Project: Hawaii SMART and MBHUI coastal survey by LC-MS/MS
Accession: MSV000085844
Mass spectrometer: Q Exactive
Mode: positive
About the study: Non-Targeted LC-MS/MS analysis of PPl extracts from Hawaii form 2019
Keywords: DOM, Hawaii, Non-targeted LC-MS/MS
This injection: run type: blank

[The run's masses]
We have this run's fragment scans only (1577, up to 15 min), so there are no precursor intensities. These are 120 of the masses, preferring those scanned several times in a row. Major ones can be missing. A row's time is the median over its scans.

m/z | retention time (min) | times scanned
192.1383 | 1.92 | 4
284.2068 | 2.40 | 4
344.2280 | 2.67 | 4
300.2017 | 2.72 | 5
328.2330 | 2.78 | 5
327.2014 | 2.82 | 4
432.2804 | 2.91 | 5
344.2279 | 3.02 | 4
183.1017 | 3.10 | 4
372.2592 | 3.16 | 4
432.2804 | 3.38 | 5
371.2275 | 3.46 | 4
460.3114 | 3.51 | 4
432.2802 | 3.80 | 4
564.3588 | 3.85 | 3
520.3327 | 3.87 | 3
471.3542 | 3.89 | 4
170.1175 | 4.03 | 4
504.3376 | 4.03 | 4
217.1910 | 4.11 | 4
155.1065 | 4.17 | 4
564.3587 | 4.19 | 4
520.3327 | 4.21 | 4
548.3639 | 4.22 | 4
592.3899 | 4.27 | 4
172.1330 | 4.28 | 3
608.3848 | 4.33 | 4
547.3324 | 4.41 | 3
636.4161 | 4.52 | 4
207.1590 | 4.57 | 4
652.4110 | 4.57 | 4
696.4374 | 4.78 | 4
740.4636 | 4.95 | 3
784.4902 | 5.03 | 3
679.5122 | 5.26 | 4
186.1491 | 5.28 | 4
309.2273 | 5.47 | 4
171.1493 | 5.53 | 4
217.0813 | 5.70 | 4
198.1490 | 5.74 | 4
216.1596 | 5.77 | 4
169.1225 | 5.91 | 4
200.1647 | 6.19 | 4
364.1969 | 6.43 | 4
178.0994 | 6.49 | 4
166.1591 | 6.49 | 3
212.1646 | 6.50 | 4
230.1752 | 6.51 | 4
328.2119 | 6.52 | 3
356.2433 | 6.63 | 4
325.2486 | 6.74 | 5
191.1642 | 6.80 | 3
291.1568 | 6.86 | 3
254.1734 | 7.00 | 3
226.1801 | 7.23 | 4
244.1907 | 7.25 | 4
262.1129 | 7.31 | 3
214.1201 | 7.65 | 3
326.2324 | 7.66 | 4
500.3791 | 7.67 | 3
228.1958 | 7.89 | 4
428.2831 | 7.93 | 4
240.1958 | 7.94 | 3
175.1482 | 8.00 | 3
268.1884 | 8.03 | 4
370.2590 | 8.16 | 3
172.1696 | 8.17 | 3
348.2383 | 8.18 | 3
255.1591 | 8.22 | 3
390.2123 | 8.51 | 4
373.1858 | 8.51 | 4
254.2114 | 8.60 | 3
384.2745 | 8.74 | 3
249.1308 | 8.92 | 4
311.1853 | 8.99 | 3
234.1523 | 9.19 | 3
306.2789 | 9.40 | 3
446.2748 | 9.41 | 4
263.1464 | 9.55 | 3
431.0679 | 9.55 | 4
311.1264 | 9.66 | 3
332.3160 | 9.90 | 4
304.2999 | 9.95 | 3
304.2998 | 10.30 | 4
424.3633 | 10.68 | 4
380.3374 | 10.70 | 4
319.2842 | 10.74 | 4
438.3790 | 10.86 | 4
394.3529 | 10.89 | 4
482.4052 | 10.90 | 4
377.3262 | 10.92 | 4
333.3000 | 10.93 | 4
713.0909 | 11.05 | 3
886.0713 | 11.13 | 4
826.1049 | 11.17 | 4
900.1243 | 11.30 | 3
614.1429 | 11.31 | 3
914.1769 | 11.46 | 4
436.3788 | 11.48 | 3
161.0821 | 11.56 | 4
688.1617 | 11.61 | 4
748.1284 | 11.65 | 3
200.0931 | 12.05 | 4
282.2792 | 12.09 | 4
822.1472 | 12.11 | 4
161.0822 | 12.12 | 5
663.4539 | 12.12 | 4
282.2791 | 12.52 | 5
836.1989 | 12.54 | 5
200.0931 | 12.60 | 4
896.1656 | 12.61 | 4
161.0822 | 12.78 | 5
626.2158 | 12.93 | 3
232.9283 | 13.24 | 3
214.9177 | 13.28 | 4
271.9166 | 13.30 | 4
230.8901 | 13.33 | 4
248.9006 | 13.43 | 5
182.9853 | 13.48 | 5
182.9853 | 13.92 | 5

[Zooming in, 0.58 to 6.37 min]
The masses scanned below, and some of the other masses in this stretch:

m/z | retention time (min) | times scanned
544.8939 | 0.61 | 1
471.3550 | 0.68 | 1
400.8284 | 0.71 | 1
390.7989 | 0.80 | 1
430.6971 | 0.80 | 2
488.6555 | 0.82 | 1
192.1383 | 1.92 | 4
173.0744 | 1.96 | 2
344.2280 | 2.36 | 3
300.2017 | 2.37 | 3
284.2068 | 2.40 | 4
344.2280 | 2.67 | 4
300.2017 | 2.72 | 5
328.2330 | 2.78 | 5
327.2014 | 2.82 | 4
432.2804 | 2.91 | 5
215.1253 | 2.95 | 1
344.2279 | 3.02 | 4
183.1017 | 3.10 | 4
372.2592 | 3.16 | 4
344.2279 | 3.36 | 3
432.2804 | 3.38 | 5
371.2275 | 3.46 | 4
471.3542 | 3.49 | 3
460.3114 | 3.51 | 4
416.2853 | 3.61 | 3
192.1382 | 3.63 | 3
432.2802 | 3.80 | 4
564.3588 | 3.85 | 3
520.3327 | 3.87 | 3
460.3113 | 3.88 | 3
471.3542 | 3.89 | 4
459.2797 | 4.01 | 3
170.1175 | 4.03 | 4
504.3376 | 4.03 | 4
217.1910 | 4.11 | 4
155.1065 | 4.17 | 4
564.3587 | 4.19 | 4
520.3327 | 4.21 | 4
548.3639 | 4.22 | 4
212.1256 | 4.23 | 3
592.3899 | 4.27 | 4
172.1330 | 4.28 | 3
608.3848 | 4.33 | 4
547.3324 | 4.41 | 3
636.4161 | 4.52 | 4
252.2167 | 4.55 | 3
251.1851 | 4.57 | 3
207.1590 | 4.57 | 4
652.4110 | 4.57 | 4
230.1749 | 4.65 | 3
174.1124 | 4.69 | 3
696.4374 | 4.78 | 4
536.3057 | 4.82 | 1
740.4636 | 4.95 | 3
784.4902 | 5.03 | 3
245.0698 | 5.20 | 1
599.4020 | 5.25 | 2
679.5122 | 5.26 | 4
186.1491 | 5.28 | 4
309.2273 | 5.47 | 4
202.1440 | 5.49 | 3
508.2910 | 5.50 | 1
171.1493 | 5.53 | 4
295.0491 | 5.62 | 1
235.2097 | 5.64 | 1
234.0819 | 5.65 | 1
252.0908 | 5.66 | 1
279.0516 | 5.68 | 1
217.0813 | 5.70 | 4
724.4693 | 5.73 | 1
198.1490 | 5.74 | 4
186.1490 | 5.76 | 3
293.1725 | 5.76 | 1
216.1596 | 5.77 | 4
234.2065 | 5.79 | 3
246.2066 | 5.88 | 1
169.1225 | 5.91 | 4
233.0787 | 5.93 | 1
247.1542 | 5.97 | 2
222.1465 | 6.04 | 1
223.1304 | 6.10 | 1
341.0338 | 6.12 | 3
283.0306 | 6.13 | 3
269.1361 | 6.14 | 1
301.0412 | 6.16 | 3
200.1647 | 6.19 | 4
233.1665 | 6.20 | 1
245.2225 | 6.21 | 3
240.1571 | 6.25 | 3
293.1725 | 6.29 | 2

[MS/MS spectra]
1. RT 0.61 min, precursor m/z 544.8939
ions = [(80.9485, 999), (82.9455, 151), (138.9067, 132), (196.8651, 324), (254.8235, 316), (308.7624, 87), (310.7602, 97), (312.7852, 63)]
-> Reads as inorganic or metal-containing ion.

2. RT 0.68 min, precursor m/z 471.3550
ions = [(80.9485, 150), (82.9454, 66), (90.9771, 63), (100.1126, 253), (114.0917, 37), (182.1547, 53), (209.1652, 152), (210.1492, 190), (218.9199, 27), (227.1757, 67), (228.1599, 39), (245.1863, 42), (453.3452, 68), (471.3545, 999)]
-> Tentatively NCCCCCCNC(=O)CCCCC(=O)NCCCCCCNC(=O)CCCCC(=O)O or a related isomer (C24H46N4O5, [M+H]+).
Candidates for C24H46N4O5 [M+H]+, with the chance of each: NCCCCCCNC(=O)CCCCC(=O)NCCCCCCNC(=O)CCCCC(=O)O 22%; something else 78%
Peaks: 100.1126 = C6H14N+; 114.0917 = C6H12NO+; 182.1547 = C11H20NO+; 209.1652 = C12H21N2O+; 210.1492 = C12H20NO2+; 227.1757 = C12H23N2O2+; 228.1599 = C12H22NO3+; 245.1863 = C12H25N2O3+; 453.3452 = C24H45N4O4+ (loss of H2O); 471.3545 = C24H47N4O5+ precursor

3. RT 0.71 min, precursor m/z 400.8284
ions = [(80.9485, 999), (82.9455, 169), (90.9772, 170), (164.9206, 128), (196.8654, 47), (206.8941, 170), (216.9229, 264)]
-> Reads as inorganic or metal-containing ion.

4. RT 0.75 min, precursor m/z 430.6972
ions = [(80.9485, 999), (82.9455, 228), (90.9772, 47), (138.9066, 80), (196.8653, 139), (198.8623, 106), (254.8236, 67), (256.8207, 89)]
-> Reads as inorganic or metal-containing ion.

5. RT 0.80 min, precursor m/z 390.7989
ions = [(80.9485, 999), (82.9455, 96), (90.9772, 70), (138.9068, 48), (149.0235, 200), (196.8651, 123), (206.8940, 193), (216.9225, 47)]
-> Reads as inorganic or metal-containing ion.

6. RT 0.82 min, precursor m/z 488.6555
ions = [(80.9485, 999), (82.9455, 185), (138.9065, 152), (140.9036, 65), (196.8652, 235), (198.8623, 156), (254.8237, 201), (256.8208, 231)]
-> Reads as inorganic or metal-containing ion.

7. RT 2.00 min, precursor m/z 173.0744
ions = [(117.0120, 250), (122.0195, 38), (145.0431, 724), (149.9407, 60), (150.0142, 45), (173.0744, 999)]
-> C7H13N2OS+; most likely C7H12N2OS as [M+H]+. No structure assigned. This scan alone may not settle the call.
Candidates for C7H12N2OS [M+H]+, with the chance of each: 3-ethyl-2-ethylimino-1,3-thiazolidin-4-one, CCN=C1SCC(=O)N1CC 12%; 1,3-diethyl-2-sulfanylideneimidazolidin-4-one, CCN1CC(=O)N(CC)C1=S 8%; something else 80%
Peaks: 117.0120 = C3H5N2OS+ (loss of C4H8); 145.0431 = C5H9N2OS+ (loss of C2H4); 173.0744 = C7H13N2OS+ precursor

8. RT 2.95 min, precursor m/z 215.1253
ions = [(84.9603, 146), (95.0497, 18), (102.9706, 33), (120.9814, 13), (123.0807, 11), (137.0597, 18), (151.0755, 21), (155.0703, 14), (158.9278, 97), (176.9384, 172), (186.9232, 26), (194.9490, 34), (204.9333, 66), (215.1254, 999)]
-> Reads as inorganic or metal-containing ion.

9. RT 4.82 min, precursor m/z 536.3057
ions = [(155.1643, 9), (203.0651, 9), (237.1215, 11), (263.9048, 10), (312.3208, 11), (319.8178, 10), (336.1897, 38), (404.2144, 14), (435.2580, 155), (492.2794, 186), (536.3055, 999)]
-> Best ion formula, uncertain: C24H43N5NaO7+.
Peaks: 203.0651 = C5H12N2NaO5+; 237.1215 = C10H18N2NaO3+; 404.2144 = C16H30N5O7+; 435.2580 = C20H36N4NaO5+; 492.2794 = C22H39N5NaO6+ (loss of C2H4O); 536.3055 = C24H43N5NaO7+ precursor

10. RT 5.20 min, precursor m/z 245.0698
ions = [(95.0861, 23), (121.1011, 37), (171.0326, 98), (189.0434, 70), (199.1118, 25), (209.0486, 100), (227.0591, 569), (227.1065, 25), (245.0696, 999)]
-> Reads as metal adduct ion.

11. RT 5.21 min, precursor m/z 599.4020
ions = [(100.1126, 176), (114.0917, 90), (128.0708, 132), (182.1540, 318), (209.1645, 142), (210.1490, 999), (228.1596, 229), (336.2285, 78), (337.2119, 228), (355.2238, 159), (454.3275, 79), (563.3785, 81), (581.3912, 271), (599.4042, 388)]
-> Tentatively O=C(O)CCCCCNC(=O)CCCCCNC(=O)CCCCCNC(=O)CCCCCNC(=O)CCCCC(=O)O or a related isomer (C30H54N4O8, [M+H]+). Class: Fatty Acyls.
Candidates for C30H54N4O8 [M+H]+, with the chance of each: O=C(O)CCCCCNC(=O)CCCCCNC(=O)CCCCCNC(=O)CCCCCNC(=O)CCCCC(=O)O 13%; something else 87%
Peaks: 100.1126 = C6H14N+; 114.0917 = C6H12NO+; 128.0708 = C6H10NO2+; 182.1540 = C11H20NO+; 210.1490 = C12H20NO2+; 228.1596 = C12H22NO3+; 336.2285 = C18H30N3O3+; 355.2238 = C18H31N2O5+; 581.3912 = C30H53N4O7+ (loss of H2O); 599.4042 = C30H55N4O8+ precursor

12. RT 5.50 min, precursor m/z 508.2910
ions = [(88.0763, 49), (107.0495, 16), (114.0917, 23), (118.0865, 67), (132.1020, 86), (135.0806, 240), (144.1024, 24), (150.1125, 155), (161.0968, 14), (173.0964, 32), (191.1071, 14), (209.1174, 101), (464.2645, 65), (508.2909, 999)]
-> Candidate ion formulas, none certain: C27H42NO8+ 0.78. If C27H42NO8+: fragment formulas: 464.2645 C25H38NO7+, 209.1174 C12H17O3+, 191.1071 C12H15O2+, 173.0964 C12H13O+, 161.0968 C11H13O+, 150.1125 C6H16NO3+, 135.0806 C9H11O+, 107.0495 C7H7O+. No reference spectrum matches.

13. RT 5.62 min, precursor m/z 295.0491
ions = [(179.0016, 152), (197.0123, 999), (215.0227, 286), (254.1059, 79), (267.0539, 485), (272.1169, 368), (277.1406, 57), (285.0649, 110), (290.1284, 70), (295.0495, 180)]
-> Reads as metal adduct ion.

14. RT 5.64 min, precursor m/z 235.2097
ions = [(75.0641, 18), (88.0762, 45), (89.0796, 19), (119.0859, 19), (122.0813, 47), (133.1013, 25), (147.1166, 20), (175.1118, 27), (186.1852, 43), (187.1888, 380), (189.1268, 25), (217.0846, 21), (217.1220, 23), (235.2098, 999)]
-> Ion formula C12H28NO3+; adduct and structure open. What was isolated is the M+1 isotope of that ion.

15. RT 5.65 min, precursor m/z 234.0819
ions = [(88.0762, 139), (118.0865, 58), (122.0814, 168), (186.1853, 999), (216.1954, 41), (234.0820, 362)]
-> By mass alone: 88.0762 C4H10NO+. No formula scored well. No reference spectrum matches.

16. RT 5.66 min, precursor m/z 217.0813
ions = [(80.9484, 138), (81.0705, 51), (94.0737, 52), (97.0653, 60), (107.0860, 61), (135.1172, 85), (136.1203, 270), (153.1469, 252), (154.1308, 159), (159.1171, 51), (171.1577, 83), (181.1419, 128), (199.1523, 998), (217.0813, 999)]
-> No formula scored well. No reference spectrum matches.

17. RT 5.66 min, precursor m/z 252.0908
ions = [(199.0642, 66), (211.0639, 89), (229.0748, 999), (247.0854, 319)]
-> Reads as metal adduct ion.

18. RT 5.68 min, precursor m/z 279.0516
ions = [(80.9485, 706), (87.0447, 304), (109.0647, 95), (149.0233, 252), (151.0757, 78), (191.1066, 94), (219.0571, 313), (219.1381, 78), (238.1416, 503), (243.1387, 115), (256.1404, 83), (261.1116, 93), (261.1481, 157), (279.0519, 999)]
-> By mass alone: 109.0647 C7H9O+, 87.0447 C4H7O2+. No formula scored well. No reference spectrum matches.

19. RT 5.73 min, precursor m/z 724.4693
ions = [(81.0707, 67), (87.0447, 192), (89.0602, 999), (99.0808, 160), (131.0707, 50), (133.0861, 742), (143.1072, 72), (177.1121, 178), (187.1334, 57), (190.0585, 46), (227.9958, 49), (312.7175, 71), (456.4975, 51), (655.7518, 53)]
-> Best ion formula, uncertain: C32H70NO16+.
Candidates for C32H66O16 [M+NH4]+, with the chance of each: OCCOCCOCCOCCOCCOCCOCCOCCCCOCCOCCOCCOCCOCCOCCOCCO (in silico) 11%; CCOCCOCCOCCOCCOCCOCCOCCOCCOCCOCCOCCOCCOCCOCCOCCO 4%; something else 85%
Peaks: 81.0707 = C6H9+; 87.0447 = C4H7O2+; 89.0602 = C4H9O2+; 99.0808 = C6H11O+; 131.0707 = C6H11O3+; 133.0861 = C6H13O3+; 143.1072 = C8H15O2+; 177.1121 = C8H17O4+; 187.1334 = C10H19O3+

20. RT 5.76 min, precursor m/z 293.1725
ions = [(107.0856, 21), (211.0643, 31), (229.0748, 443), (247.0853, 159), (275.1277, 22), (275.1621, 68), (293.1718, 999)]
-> Best ion formula, uncertain: C15H26NaO4+. This ion alone may not settle the call.

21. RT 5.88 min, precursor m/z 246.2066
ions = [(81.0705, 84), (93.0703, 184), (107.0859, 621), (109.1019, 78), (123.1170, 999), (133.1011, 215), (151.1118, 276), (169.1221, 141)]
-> C13H28NO3+; most likely C13H24O3 as [M+NH4]+. No structure assigned.
Peaks: 81.0705 = C6H9+; 93.0703 = C7H9+; 107.0859 = C8H11+; 109.1019 = C8H13+; 123.1170 = C9H15+; 133.1011 = C10H13+; 151.1118 = C10H15O+; 169.1221 = C10H17O2+

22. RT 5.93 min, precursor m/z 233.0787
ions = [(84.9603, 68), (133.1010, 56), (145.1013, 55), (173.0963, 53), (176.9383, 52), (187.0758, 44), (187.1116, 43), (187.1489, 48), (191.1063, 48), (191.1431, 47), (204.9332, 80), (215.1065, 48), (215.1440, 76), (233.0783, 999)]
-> Best ion formula, uncertain: C11H14NaO4+. This scan alone may not settle the call.

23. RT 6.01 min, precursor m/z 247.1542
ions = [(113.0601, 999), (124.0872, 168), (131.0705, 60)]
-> C12H23O5+; most likely C12H22O5 as [M+H]+. No structure assigned.
Peaks: 113.0601 = C6H9O2+; 131.0705 = C6H11O3+

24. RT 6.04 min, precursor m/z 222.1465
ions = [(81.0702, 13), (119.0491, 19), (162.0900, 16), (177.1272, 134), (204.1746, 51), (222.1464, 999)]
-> Ion formula C11H21NNaO2+; adduct and structure open. This ion alone may not settle the call.

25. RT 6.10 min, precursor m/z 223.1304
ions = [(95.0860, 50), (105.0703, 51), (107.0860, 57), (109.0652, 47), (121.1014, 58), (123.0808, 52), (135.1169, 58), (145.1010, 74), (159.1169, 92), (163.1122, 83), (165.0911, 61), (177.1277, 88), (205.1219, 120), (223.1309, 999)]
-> By mass alone: 95.0860 C7H11+. No formula scored well. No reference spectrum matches.

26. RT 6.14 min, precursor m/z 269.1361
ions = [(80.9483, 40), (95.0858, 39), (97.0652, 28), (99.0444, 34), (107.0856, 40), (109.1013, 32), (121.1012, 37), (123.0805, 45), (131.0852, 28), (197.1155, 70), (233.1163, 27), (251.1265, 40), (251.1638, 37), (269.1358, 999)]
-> C12H22NaO5+; most likely C12H22O5 as [M+Na]+. No structure assigned. This scan alone may not settle the call.
Peaks: 95.0858 = C7H11+; 97.0652 = C6H9O+; 99.0444 = C5H7O2+; 107.0856 = C8H11+; 109.1013 = C8H13+; 121.1012 = C9H13+; 123.0805 = C8H11O+; 131.0852 = C10H11+; 197.1155 = C9H18NaO3+ (loss of C3H4O2); 251.1265 = C12H20NaO4+ (loss of H2O); 269.1358 = C12H22NaO5+ precursor

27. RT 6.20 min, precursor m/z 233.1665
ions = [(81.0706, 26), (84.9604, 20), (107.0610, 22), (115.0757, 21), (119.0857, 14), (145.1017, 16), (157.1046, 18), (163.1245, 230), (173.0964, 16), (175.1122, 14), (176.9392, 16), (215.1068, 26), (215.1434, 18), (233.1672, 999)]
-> By mass alone: 145.1017 C11H13+, 119.0857 C9H11+, 107.0610 C6H7N2+, 81.0706 C6H9+. No formula scored well. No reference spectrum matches.

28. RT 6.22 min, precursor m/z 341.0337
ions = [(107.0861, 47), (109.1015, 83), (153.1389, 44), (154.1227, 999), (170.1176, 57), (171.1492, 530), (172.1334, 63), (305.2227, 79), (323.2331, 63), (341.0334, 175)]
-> By mass alone: 109.1015 C8H13+. No formula scored well. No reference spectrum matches.

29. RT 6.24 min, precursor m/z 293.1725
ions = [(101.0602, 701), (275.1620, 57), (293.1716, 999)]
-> Best ion formula, uncertain: C15H26NaO4+.
Peaks: 101.0602 = C5H9O2+; 275.1620 = C15H24NaO3+ (loss of H2O); 293.1716 = C15H26NaO4+ precursor

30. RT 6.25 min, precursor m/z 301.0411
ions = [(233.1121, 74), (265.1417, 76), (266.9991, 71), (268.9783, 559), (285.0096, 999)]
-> Reads as siloxane background ion.

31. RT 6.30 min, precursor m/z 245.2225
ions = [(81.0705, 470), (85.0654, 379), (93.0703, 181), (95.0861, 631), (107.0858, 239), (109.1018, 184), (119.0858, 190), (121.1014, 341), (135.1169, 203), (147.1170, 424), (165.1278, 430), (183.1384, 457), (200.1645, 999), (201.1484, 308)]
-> Best ion formula, uncertain: C13H29N2O2+. This ion alone may not settle the call.
Peaks: 81.0705 = C6H9+; 85.0654 = C5H9O+; 93.0703 = C7H9+; 95.0861 = C7H11+; 107.0858 = C8H11+; 109.1018 = C8H13+; 119.0858 = C9H11+; 121.1014 = C9H13+; 135.1169 = C10H15+; 200.1645 = C11H22NO2+ (loss of C2H7N)

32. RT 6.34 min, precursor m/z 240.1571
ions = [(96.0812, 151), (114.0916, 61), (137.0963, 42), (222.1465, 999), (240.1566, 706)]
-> Mass differences fit H2O to 222.1465. By mass alone: 114.0916 C6H12NO+. Candidate ion formulas, none certain: C11H23NNaO3+ 0.38. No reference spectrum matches.

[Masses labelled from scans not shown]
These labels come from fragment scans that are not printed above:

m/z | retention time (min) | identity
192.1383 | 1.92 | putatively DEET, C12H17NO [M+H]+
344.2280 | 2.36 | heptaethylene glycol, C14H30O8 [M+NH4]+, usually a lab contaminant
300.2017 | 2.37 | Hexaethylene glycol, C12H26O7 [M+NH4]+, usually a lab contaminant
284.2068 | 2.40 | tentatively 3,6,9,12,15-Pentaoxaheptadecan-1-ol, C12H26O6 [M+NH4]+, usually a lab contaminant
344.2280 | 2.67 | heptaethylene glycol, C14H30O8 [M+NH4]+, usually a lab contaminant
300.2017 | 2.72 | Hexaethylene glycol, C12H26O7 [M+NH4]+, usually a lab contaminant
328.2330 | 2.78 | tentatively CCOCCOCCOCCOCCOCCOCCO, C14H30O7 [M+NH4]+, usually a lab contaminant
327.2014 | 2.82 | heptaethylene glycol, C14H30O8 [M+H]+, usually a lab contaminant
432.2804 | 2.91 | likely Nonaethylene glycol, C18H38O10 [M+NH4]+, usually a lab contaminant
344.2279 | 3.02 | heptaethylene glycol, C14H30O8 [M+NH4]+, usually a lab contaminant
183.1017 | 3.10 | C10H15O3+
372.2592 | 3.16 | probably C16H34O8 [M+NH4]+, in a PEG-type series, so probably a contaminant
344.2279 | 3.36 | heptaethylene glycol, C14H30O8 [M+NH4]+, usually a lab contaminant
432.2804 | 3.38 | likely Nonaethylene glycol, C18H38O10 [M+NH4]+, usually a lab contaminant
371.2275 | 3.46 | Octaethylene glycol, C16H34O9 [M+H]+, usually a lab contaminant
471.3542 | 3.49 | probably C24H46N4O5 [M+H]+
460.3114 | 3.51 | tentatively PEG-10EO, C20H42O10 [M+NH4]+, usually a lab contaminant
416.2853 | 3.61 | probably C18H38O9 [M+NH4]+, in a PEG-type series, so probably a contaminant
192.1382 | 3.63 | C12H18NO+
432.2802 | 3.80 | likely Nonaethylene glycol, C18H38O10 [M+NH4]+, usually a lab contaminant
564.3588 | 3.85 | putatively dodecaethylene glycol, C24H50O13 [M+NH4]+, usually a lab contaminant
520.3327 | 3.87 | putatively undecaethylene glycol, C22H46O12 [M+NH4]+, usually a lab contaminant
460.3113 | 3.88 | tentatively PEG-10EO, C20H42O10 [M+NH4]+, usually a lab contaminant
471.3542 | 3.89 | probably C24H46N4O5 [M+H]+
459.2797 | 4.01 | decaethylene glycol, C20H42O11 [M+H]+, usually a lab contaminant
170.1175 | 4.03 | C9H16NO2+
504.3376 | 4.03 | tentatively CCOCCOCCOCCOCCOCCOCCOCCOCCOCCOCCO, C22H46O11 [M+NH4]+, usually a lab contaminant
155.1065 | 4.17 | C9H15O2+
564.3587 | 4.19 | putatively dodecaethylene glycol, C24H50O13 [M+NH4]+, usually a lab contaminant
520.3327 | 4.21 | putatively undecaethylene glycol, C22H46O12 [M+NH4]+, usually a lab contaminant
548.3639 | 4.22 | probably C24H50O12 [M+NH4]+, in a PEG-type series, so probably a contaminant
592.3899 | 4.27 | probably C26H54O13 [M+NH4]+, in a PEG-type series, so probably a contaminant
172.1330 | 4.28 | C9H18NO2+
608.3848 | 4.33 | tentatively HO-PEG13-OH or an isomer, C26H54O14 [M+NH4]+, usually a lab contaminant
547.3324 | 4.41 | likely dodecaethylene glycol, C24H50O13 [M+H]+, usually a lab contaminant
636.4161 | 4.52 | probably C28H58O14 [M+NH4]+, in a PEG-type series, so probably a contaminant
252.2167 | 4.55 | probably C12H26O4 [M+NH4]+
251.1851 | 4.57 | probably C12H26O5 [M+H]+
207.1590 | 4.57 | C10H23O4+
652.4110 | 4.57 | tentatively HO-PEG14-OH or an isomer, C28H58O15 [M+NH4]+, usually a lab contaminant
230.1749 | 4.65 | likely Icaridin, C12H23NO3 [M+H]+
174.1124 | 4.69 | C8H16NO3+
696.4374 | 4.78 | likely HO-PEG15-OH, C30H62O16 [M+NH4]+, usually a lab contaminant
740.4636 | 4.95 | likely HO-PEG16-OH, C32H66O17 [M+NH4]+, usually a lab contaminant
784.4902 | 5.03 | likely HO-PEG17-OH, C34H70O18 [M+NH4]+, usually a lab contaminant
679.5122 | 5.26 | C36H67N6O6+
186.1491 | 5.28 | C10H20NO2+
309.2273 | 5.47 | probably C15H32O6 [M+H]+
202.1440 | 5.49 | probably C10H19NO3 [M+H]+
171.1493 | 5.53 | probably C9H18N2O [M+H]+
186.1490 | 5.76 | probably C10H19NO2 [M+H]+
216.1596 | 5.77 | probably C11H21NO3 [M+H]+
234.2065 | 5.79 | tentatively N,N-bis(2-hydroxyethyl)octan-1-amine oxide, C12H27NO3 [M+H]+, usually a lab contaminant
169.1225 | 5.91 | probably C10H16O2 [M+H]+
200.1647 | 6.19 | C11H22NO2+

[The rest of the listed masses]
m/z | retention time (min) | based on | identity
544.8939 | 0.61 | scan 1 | probably an inorganic or metal-containing ion
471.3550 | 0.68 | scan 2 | tentatively NCCCCCCNC(=O)CCCCC(=O)NCCCCCCNC(=O)CCCCC(=O)O or an isomer, C24H46N4O5 [M+H]+, usually a lab contaminant
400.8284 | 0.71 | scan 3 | probably an inorganic or metal-containing ion
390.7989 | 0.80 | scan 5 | probably an inorganic or metal-containing ion
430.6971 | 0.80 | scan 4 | probably an inorganic or metal-containing ion
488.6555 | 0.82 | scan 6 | probably an inorganic or metal-containing ion
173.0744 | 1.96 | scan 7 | probably C7H12N2OS [M+H]+
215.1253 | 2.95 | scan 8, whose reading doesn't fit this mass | unassigned
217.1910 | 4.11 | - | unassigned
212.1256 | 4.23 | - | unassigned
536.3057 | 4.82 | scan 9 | tentatively C24H43N5NaO7+
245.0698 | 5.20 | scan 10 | probably a metal adduct ion
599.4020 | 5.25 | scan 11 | tentatively O=C(O)CCCCCNC(=O)CCCCCNC(=O)CCCCCNC(=O)CCCCCNC(=O)CCCCC(=O)O or an isomer, C30H54N4O8 [M+H]+, usually a lab contaminant
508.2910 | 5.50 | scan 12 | unassigned
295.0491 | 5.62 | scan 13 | probably a metal adduct ion
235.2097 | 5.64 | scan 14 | perhaps an isotope peak of C12H28NO3+
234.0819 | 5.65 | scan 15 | unassigned
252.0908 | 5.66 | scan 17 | probably a metal adduct ion
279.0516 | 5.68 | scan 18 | unassigned
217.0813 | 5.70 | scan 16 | unassigned
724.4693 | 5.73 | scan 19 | tentatively C32H70NO16+, in a PEG-type series, so probably a contaminant
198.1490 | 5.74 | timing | probably [M+H-H2O]+ of the molecule that gives 216.1596 (C11H21NO3)
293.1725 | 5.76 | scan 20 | tentatively C15H26NaO4+
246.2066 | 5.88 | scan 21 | probably C13H24O3 [M+NH4]+
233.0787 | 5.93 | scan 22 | tentatively C11H14NaO4+
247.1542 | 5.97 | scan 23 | probably C12H22O5 [M+H]+
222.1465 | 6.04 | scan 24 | probably C11H21NNaO2+
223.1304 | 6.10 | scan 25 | unassigned
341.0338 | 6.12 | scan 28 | unassigned
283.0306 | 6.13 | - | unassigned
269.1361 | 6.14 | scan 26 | probably C12H22O5 [M+Na]+
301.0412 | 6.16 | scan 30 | probably a siloxane background ion
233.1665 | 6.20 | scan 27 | unassigned
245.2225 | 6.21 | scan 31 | tentatively C13H29N2O2+
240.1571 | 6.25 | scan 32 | unassigned
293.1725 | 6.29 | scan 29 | tentatively C15H26NaO4+

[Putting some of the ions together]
- At 5.77 min, 2 masses probably come from one molecule, C11H21NO3: 216.1596 [M+H]+ and 198.1490 [M+H-H2O]+.